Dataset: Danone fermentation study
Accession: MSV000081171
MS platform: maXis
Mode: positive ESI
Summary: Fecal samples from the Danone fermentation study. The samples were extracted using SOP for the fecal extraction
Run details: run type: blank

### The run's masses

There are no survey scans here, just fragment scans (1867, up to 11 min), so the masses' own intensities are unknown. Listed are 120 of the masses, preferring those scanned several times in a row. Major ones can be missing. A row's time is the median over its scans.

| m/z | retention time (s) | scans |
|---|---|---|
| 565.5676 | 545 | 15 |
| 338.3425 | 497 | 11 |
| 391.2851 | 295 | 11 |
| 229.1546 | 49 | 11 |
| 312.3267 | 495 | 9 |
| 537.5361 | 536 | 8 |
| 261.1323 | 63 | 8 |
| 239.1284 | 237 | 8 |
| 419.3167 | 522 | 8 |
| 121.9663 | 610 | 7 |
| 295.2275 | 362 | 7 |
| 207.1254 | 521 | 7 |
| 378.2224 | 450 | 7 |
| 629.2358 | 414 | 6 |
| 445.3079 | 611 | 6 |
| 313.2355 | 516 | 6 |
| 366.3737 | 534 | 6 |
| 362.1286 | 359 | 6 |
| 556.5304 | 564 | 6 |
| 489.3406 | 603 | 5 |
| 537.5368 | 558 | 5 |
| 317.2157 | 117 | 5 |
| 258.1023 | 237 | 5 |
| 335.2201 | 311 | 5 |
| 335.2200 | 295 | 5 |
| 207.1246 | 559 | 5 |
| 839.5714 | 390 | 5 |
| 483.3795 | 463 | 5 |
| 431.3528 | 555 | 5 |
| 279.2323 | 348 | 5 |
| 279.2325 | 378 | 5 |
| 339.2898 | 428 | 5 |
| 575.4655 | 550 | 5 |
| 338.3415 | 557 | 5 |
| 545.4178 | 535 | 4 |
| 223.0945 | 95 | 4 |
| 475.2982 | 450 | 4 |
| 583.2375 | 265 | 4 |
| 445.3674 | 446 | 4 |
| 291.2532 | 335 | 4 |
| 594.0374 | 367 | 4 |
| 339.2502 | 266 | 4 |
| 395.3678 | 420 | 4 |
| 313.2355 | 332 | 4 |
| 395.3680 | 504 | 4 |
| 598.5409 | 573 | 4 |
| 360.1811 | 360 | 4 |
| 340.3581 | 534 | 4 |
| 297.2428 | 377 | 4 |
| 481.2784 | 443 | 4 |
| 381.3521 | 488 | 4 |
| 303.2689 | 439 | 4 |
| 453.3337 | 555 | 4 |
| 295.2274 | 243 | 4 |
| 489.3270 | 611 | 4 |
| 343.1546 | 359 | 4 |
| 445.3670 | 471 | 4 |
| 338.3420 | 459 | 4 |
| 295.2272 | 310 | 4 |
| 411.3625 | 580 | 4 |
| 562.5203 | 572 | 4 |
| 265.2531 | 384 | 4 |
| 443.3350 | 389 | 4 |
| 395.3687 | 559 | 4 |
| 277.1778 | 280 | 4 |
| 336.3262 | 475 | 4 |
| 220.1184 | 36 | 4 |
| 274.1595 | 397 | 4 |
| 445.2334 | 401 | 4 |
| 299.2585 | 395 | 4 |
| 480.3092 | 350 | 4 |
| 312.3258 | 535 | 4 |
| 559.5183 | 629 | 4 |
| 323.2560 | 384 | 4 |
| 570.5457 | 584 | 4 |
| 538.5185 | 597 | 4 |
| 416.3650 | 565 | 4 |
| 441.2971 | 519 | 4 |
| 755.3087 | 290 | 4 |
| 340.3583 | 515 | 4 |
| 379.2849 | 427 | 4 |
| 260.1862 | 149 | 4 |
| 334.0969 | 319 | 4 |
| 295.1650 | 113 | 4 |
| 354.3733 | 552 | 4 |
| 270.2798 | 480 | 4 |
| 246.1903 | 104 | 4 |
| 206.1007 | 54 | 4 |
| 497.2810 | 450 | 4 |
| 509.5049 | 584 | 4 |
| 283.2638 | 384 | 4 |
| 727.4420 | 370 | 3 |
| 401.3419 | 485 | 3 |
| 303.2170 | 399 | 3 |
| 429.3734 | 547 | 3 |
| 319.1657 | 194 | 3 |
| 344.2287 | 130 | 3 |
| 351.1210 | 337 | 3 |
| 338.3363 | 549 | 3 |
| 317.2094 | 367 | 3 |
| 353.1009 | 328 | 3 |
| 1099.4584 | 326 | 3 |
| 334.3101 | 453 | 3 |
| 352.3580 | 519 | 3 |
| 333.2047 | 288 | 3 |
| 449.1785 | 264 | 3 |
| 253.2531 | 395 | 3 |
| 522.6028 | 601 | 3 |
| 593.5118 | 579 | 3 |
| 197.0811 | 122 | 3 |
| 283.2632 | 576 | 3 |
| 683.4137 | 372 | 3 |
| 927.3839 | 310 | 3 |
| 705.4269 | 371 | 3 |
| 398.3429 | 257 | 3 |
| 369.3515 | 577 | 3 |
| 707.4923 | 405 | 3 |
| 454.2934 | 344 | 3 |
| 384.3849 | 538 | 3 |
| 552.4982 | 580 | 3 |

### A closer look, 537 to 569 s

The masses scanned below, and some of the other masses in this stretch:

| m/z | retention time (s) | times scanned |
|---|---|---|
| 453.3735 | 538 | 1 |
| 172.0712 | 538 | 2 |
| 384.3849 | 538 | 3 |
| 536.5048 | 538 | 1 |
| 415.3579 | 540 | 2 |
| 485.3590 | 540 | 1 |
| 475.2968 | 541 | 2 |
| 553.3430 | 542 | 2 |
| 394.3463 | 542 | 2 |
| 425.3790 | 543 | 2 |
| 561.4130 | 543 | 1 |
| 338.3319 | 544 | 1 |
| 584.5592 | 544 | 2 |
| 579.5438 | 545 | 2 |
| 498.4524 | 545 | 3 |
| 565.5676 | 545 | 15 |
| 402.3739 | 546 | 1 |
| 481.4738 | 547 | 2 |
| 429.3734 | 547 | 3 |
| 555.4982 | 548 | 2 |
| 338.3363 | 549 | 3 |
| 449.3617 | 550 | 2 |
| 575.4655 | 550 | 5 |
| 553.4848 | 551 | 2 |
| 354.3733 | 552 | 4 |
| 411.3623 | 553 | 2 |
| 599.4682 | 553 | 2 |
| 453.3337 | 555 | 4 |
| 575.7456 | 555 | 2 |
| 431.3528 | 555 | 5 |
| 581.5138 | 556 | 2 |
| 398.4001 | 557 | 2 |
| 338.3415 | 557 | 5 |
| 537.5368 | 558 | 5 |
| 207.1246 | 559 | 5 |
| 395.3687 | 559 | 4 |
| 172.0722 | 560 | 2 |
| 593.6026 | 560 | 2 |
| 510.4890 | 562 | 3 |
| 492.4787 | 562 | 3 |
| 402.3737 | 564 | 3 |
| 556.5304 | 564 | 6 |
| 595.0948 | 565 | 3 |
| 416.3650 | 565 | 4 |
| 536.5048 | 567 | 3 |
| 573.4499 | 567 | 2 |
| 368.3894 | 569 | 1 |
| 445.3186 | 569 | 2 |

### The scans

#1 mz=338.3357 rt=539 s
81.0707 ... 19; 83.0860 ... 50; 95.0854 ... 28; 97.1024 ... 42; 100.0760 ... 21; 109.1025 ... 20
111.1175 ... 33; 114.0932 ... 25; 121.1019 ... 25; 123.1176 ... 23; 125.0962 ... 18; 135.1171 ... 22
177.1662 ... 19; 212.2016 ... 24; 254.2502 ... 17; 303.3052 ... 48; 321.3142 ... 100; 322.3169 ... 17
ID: By mass alone: 135.1171 C10H15+, 123.1176 C9H15+, 121.1019 C9H13+, 111.1175 C8H15+, 109.1025 C8H13+, 97.1024 C7H13+, 95.0854 C7H11+, 83.0860 C6H11+, 81.0707 C6H9+. No formula scored well. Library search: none.

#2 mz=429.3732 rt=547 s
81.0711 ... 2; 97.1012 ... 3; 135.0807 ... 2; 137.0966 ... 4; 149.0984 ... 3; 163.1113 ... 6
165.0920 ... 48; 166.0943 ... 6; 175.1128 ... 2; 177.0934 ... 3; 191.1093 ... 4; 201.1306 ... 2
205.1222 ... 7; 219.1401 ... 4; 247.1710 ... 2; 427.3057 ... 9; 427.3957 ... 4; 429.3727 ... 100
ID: Composition C29H49O2+; not identified further.
Annotated peaks: m/z 81.0711 C6H9+ | m/z 97.1012 C7H13+ | m/z 135.0807 C9H11O+ | m/z 137.0966 C9H13O+ | m/z 165.0920 C10H13O2+ | m/z 205.1222 C13H17O2+ | m/z 219.1401 C14H19O2+ | m/z 247.1710 C16H23O2+ | m/z 429.3727 C29H49O2+ precursor

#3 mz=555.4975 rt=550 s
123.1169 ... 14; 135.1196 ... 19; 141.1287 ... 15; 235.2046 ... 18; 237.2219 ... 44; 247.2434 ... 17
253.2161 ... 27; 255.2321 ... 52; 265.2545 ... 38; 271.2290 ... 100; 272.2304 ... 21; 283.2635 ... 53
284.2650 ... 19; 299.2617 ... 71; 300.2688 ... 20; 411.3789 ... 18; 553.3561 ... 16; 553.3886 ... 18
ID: C34H67O5+; most likely C34H66O5 as [M+H]+. No structure assigned.
Annotated peaks: m/z 123.1169 C9H15+ | m/z 141.1287 C9H17O+ | m/z 237.2219 C16H29O+ | m/z 247.2434 C18H31+ | m/z 253.2161 C16H29O2+ | m/z 255.2321 C16H31O2+ | m/z 265.2545 C18H33O+ | m/z 271.2290 C16H31O3+ | m/z 283.2635 C18H35O2+

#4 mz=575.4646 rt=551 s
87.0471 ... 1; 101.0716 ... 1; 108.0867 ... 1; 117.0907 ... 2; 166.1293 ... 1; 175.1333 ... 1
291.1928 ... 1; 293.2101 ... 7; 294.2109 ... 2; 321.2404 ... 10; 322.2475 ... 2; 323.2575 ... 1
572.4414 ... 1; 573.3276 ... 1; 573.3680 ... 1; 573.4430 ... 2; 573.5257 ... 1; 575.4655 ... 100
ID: Ion formula probably C34H64NaO5+. Another ion of the same compound would help confirm this.
Annotated peaks: m/z 117.0907 C6H13O2+ | m/z 175.1333 C9H19O3+ | m/z 291.1928 C16H28NaO3+ | m/z 293.2101 C16H30NaO3+ | m/z 321.2404 C18H34NaO3+ | m/z 323.2575 C18H36NaO3+ | m/z 575.4655 C34H64NaO5+ precursor

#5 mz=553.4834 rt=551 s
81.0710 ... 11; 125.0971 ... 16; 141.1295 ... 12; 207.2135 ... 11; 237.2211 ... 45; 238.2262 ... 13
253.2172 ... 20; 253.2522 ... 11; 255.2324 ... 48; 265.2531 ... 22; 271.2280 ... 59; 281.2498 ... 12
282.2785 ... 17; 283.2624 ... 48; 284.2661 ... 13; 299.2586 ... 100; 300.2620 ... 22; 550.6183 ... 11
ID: Ion formula probably C34H65O5+.
Annotated peaks: m/z 81.0710 C6H9+ | m/z 125.0971 C8H13O+ | m/z 237.2211 C16H29O+ | m/z 253.2172 C16H29O2+ | m/z 255.2324 C16H31O2+ | m/z 265.2531 C18H33O+ | m/z 271.2280 C16H31O3+ | m/z 281.2498 C18H33O2+ | m/z 299.2586 C18H35O3+

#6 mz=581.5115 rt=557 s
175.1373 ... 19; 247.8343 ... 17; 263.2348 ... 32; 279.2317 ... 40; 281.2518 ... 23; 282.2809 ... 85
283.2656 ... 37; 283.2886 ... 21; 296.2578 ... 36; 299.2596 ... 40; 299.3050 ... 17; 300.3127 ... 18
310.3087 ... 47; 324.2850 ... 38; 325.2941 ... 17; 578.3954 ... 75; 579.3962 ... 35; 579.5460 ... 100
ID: No formula scored well. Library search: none.

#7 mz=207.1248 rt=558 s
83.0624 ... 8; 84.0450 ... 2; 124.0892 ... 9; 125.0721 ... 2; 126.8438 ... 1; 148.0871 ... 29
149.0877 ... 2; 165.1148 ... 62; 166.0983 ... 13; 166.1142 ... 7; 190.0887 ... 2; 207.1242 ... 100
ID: C10H15N4O+; most likely C10H14N4O as [M+H]+. No structure assigned.
Annotated peaks: m/z 148.0871 C8H10N3+ (loss of C2H5NO) | m/z 165.1148 C8H13N4+ (loss of C2H2O) | m/z 166.0983 C8H12N3O+ (loss of C2H3N) | m/z 207.1242 C10H15N4O+ precursor

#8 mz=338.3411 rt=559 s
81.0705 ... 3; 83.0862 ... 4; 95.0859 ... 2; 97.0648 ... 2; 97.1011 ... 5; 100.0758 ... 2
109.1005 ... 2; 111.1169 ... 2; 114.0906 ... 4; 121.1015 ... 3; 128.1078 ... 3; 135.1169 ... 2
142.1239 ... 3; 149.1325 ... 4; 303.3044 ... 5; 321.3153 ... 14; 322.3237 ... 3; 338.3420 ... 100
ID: Composition C22H44NO+; not identified further. Class: Fatty Acyls.
Annotated peaks: m/z 81.0705 C6H9+ | m/z 83.0862 C6H11+ | m/z 95.0859 C7H11+ | m/z 97.0648 C6H9O+ | m/z 97.1011 C7H13+ | m/z 100.0758 C5H10NO+ | m/z 111.1169 C8H15+ | m/z 121.1015 C9H13+ | m/z 128.1078 C7H14NO+ | m/z 135.1169 C10H15+ | m/z 142.1239 C8H16NO+ | m/z 149.1325 C11H17+ | m/z 303.3044 C22H39+ (loss of H2O + NH3) | m/z 321.3153 C22H41O+ (loss of NH3) | m/z 338.3420 C22H44NO+ precursor

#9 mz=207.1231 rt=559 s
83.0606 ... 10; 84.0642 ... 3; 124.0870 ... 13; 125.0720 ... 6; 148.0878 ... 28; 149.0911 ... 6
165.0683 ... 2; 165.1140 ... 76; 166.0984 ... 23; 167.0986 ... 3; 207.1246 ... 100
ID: Composition C10H15N4O+; not identified further.
Annotated peaks: m/z 83.0606 C4H7N2+ | m/z 124.0870 C6H10N3+ (loss of C4H5NO) | m/z 125.0720 C6H9N2O+ (loss of C4H6N2) | m/z 148.0878 C8H10N3+ (loss of C2H5NO) | m/z 165.1140 C8H13N4+ (loss of C2H2O) | m/z 166.0984 C8H12N3O+ (loss of C2H3N) | m/z 207.1246 C10H15N4O+ precursor

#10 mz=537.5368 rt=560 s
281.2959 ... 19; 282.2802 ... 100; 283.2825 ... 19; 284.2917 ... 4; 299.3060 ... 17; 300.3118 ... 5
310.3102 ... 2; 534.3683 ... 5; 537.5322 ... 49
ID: C34H69N2O2+; most likely C34H68N2O2 as [M+H]+. No structure assigned.
Chance of each structure for C34H68N2O2 [M+H]+: N-[2-(hexadecanoylamino)ethyl]hexadecanamide, CCCCCCCCCCCCCCCC(=O)NCCNC(=O)CCCCCCCCCCCCCCC: 53% | other: 47%
Annotated peaks: m/z 281.2959 C18H37N2+ | m/z 282.2802 C18H36NO+ | m/z 299.3060 C18H39N2O+ | m/z 537.5322 C34H69N2O2+ precursor

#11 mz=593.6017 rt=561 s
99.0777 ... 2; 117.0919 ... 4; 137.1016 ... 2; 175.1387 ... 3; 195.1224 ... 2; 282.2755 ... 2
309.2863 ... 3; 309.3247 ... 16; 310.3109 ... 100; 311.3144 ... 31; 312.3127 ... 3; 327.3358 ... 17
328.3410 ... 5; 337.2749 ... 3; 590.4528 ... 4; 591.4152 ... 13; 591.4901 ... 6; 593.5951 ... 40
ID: Ion formula probably C38H77N2O2+. This spectrum alone may not be enough to confirm it.
Chance of each structure for C38H76N2O2 [M+H]+: CCCCCCCCCCCCCCCCCC(=O)NCCNC(=O)CCCCCCCCCCCCCCCCC: 39% | other: 61%
Annotated peaks: m/z 117.0919 C6H13O2+ | m/z 310.3109 C20H40NO+ | m/z 593.5951 C38H77N2O2+ precursor

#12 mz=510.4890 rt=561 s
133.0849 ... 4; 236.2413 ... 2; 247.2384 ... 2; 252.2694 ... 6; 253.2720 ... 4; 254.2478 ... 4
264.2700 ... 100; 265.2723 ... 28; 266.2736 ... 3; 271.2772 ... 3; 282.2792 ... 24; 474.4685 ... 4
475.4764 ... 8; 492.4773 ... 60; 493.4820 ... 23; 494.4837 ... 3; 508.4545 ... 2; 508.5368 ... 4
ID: [M+H]+ of Cer 18:1;O2/14:0, C32H63NO3 (rule-based lipid annotation).
Annotated peaks: m/z 252.2694 C17H34N+ | m/z 254.2478 C16H32NO+ | m/z 264.2700 C18H34N+ | m/z 282.2792 C18H36NO+ | m/z 474.4685 C32H60NO+ (loss of 2 H2O) | m/z 492.4773 C32H62NO2+ (loss of H2O)

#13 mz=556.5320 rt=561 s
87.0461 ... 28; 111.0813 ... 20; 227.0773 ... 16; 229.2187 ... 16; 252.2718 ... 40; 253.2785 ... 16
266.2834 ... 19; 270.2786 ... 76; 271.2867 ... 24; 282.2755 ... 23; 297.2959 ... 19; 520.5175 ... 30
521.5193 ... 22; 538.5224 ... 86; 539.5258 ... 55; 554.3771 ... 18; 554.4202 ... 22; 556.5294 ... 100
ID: Tentatively the lipid Cer 34:0;O3 (C34H69NO4, [M+H]+).

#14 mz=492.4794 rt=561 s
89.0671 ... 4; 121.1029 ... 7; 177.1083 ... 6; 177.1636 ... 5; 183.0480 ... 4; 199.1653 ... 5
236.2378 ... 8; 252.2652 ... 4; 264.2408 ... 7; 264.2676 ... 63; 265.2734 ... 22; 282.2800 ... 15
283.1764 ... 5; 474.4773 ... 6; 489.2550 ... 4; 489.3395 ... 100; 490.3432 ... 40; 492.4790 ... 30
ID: Ion formula probably C32H62NO2+. Some main peaks are unassigned, so the spectrum may be mixed.

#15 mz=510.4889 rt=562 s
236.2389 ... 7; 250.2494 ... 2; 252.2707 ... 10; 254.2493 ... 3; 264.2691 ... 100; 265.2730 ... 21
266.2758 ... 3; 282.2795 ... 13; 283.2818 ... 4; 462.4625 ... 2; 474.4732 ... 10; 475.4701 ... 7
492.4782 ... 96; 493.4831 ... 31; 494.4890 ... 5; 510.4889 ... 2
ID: Fragments are those of a ceramide. Mass fits Cer 18:1;O2/14:0, C32H63NO3, as [M+H]+. Double-bond positions are not determined.
Annotated peaks: m/z 236.2389 C16H30N+ | m/z 252.2707 C17H34N+ | m/z 264.2691 C18H34N+ | m/z 282.2795 C18H36NO+ | m/z 492.4782 C32H62NO2+ (loss of H2O) | m/z 510.4889 C32H64NO3+ precursor

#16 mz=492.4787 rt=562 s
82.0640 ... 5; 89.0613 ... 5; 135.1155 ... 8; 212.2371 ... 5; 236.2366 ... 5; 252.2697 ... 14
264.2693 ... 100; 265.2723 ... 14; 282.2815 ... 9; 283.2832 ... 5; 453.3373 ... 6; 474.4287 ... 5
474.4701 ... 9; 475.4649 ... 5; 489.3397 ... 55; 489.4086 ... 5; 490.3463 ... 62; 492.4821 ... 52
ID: Composition C32H62NO2+; not identified further.

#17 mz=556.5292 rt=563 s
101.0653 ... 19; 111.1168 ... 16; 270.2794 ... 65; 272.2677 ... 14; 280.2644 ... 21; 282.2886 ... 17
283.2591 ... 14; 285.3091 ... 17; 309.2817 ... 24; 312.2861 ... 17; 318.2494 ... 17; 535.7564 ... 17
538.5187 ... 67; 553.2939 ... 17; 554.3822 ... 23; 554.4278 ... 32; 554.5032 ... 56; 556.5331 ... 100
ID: Ion formula probably C34H70NO4+. A better scan would help confirm this.

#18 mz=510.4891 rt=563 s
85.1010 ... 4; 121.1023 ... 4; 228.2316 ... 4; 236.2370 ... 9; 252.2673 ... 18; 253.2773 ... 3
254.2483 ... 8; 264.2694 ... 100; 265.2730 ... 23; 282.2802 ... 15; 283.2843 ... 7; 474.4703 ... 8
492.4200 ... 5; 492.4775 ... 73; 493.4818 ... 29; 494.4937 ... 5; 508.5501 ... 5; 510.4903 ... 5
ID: Fragments are those of a ceramide. Mass fits Cer 18:1;O2/14:0, C32H63NO3, as [M+H]+.
Annotated peaks: m/z 85.1010 C6H13+ | m/z 121.1023 C9H13+ | m/z 254.2483 C16H32NO+ | m/z 264.2694 C18H34N+ | m/z 282.2802 C18H36NO+ | m/z 474.4703 C32H60NO+ (loss of 2 H2O) | m/z 492.4775 C32H62NO2+ (loss of H2O) | m/z 510.4903 C32H64NO3+ precursor

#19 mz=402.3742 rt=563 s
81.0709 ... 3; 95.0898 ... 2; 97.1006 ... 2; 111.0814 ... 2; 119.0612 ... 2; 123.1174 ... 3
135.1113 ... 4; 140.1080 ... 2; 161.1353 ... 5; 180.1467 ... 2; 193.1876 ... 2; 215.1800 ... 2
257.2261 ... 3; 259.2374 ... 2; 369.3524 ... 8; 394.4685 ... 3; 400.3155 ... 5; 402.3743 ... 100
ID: Ion formula probably C27H48NO+.

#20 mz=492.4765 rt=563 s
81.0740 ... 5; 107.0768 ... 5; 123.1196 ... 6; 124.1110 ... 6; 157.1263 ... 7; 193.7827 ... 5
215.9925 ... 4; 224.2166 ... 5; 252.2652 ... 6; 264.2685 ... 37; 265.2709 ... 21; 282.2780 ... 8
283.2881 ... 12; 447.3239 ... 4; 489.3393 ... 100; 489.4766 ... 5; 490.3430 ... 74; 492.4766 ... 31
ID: Composition C32H62NO2+; not identified further. A better scan would help confirm this. Some main peaks are unassigned, so the spectrum may be mixed.

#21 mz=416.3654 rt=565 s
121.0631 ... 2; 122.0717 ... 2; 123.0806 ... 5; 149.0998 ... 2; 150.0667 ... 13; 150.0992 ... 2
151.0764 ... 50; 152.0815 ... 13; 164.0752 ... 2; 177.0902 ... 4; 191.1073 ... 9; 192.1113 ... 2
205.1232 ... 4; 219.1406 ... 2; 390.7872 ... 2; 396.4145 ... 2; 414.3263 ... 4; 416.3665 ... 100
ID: Tentative formulas, best first: C24H51NO2P+ 0.08. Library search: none.

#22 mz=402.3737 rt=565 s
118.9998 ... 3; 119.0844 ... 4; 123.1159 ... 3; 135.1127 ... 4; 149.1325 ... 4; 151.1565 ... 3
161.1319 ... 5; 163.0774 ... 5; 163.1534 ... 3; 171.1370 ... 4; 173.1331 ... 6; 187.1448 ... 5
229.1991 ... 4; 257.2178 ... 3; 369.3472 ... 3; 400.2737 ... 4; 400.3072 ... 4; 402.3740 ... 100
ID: Ion formula probably C27H48NO+.

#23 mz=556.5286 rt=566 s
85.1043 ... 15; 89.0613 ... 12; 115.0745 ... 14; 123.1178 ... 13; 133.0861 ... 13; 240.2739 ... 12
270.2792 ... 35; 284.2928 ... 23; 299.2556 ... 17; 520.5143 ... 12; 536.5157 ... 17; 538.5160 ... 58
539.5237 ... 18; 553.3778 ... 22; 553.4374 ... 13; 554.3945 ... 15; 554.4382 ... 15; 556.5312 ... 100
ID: Ion formula probably C34H70NO4+. A better scan would help confirm this.

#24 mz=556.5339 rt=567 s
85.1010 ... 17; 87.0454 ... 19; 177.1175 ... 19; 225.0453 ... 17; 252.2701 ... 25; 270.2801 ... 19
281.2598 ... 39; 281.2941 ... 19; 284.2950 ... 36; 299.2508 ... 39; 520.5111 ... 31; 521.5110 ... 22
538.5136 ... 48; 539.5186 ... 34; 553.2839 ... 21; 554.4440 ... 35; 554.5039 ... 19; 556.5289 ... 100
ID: Ion formula probably C34H70NO4+. A better scan would help confirm this. Some main peaks are unassigned, so the spectrum may be mixed.

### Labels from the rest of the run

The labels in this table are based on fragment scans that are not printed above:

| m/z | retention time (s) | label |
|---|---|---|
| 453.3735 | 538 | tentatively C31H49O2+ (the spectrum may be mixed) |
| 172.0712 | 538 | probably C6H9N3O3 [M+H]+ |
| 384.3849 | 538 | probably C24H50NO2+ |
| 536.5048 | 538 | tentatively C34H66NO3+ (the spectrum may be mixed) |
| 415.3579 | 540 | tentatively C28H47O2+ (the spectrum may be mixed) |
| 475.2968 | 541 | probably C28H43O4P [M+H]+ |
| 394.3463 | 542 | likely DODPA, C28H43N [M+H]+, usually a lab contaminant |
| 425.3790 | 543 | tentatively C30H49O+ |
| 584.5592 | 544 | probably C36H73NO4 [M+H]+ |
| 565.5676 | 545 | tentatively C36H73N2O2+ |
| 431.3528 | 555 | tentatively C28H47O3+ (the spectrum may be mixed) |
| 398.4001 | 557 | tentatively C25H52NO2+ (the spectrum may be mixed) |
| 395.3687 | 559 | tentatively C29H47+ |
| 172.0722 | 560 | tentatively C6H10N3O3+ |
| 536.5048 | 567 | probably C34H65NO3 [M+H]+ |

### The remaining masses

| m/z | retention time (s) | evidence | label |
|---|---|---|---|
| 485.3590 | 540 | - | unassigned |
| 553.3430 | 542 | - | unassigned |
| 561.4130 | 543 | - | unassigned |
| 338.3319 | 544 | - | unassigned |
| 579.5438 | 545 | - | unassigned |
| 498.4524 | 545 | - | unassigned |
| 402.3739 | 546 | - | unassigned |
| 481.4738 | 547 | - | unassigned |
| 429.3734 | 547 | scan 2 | C29H49O2+ |
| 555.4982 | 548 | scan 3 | probably C34H66O5 [M+H]+ |
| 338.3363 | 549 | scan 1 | unassigned |
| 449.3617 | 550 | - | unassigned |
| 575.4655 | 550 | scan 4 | tentatively C34H64NaO5+ |
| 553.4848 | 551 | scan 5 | tentatively C34H65O5+ |
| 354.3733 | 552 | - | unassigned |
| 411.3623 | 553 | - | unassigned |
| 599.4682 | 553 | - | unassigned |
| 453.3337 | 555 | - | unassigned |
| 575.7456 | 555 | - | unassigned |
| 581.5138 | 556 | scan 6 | unassigned |
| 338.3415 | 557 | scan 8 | C22H44NO+ |
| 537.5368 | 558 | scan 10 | probably C34H68N2O2 [M+H]+ |
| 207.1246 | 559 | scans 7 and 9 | probably C10H14N4O [M+H]+ |
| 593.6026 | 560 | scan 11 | tentatively C38H77N2O2+ |
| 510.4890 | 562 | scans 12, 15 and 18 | Cer 18:1;O2/14:0, C32H63NO3 [M+H]+ |
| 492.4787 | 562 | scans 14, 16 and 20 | tentatively C32H62NO2+ (the spectrum may be mixed) |
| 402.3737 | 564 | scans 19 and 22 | tentatively C27H48NO+ |
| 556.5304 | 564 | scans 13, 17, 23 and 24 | tentatively Cer 34:0;O3, C34H69NO4 [M+H]+ |
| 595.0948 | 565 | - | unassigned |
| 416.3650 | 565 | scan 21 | unassigned |
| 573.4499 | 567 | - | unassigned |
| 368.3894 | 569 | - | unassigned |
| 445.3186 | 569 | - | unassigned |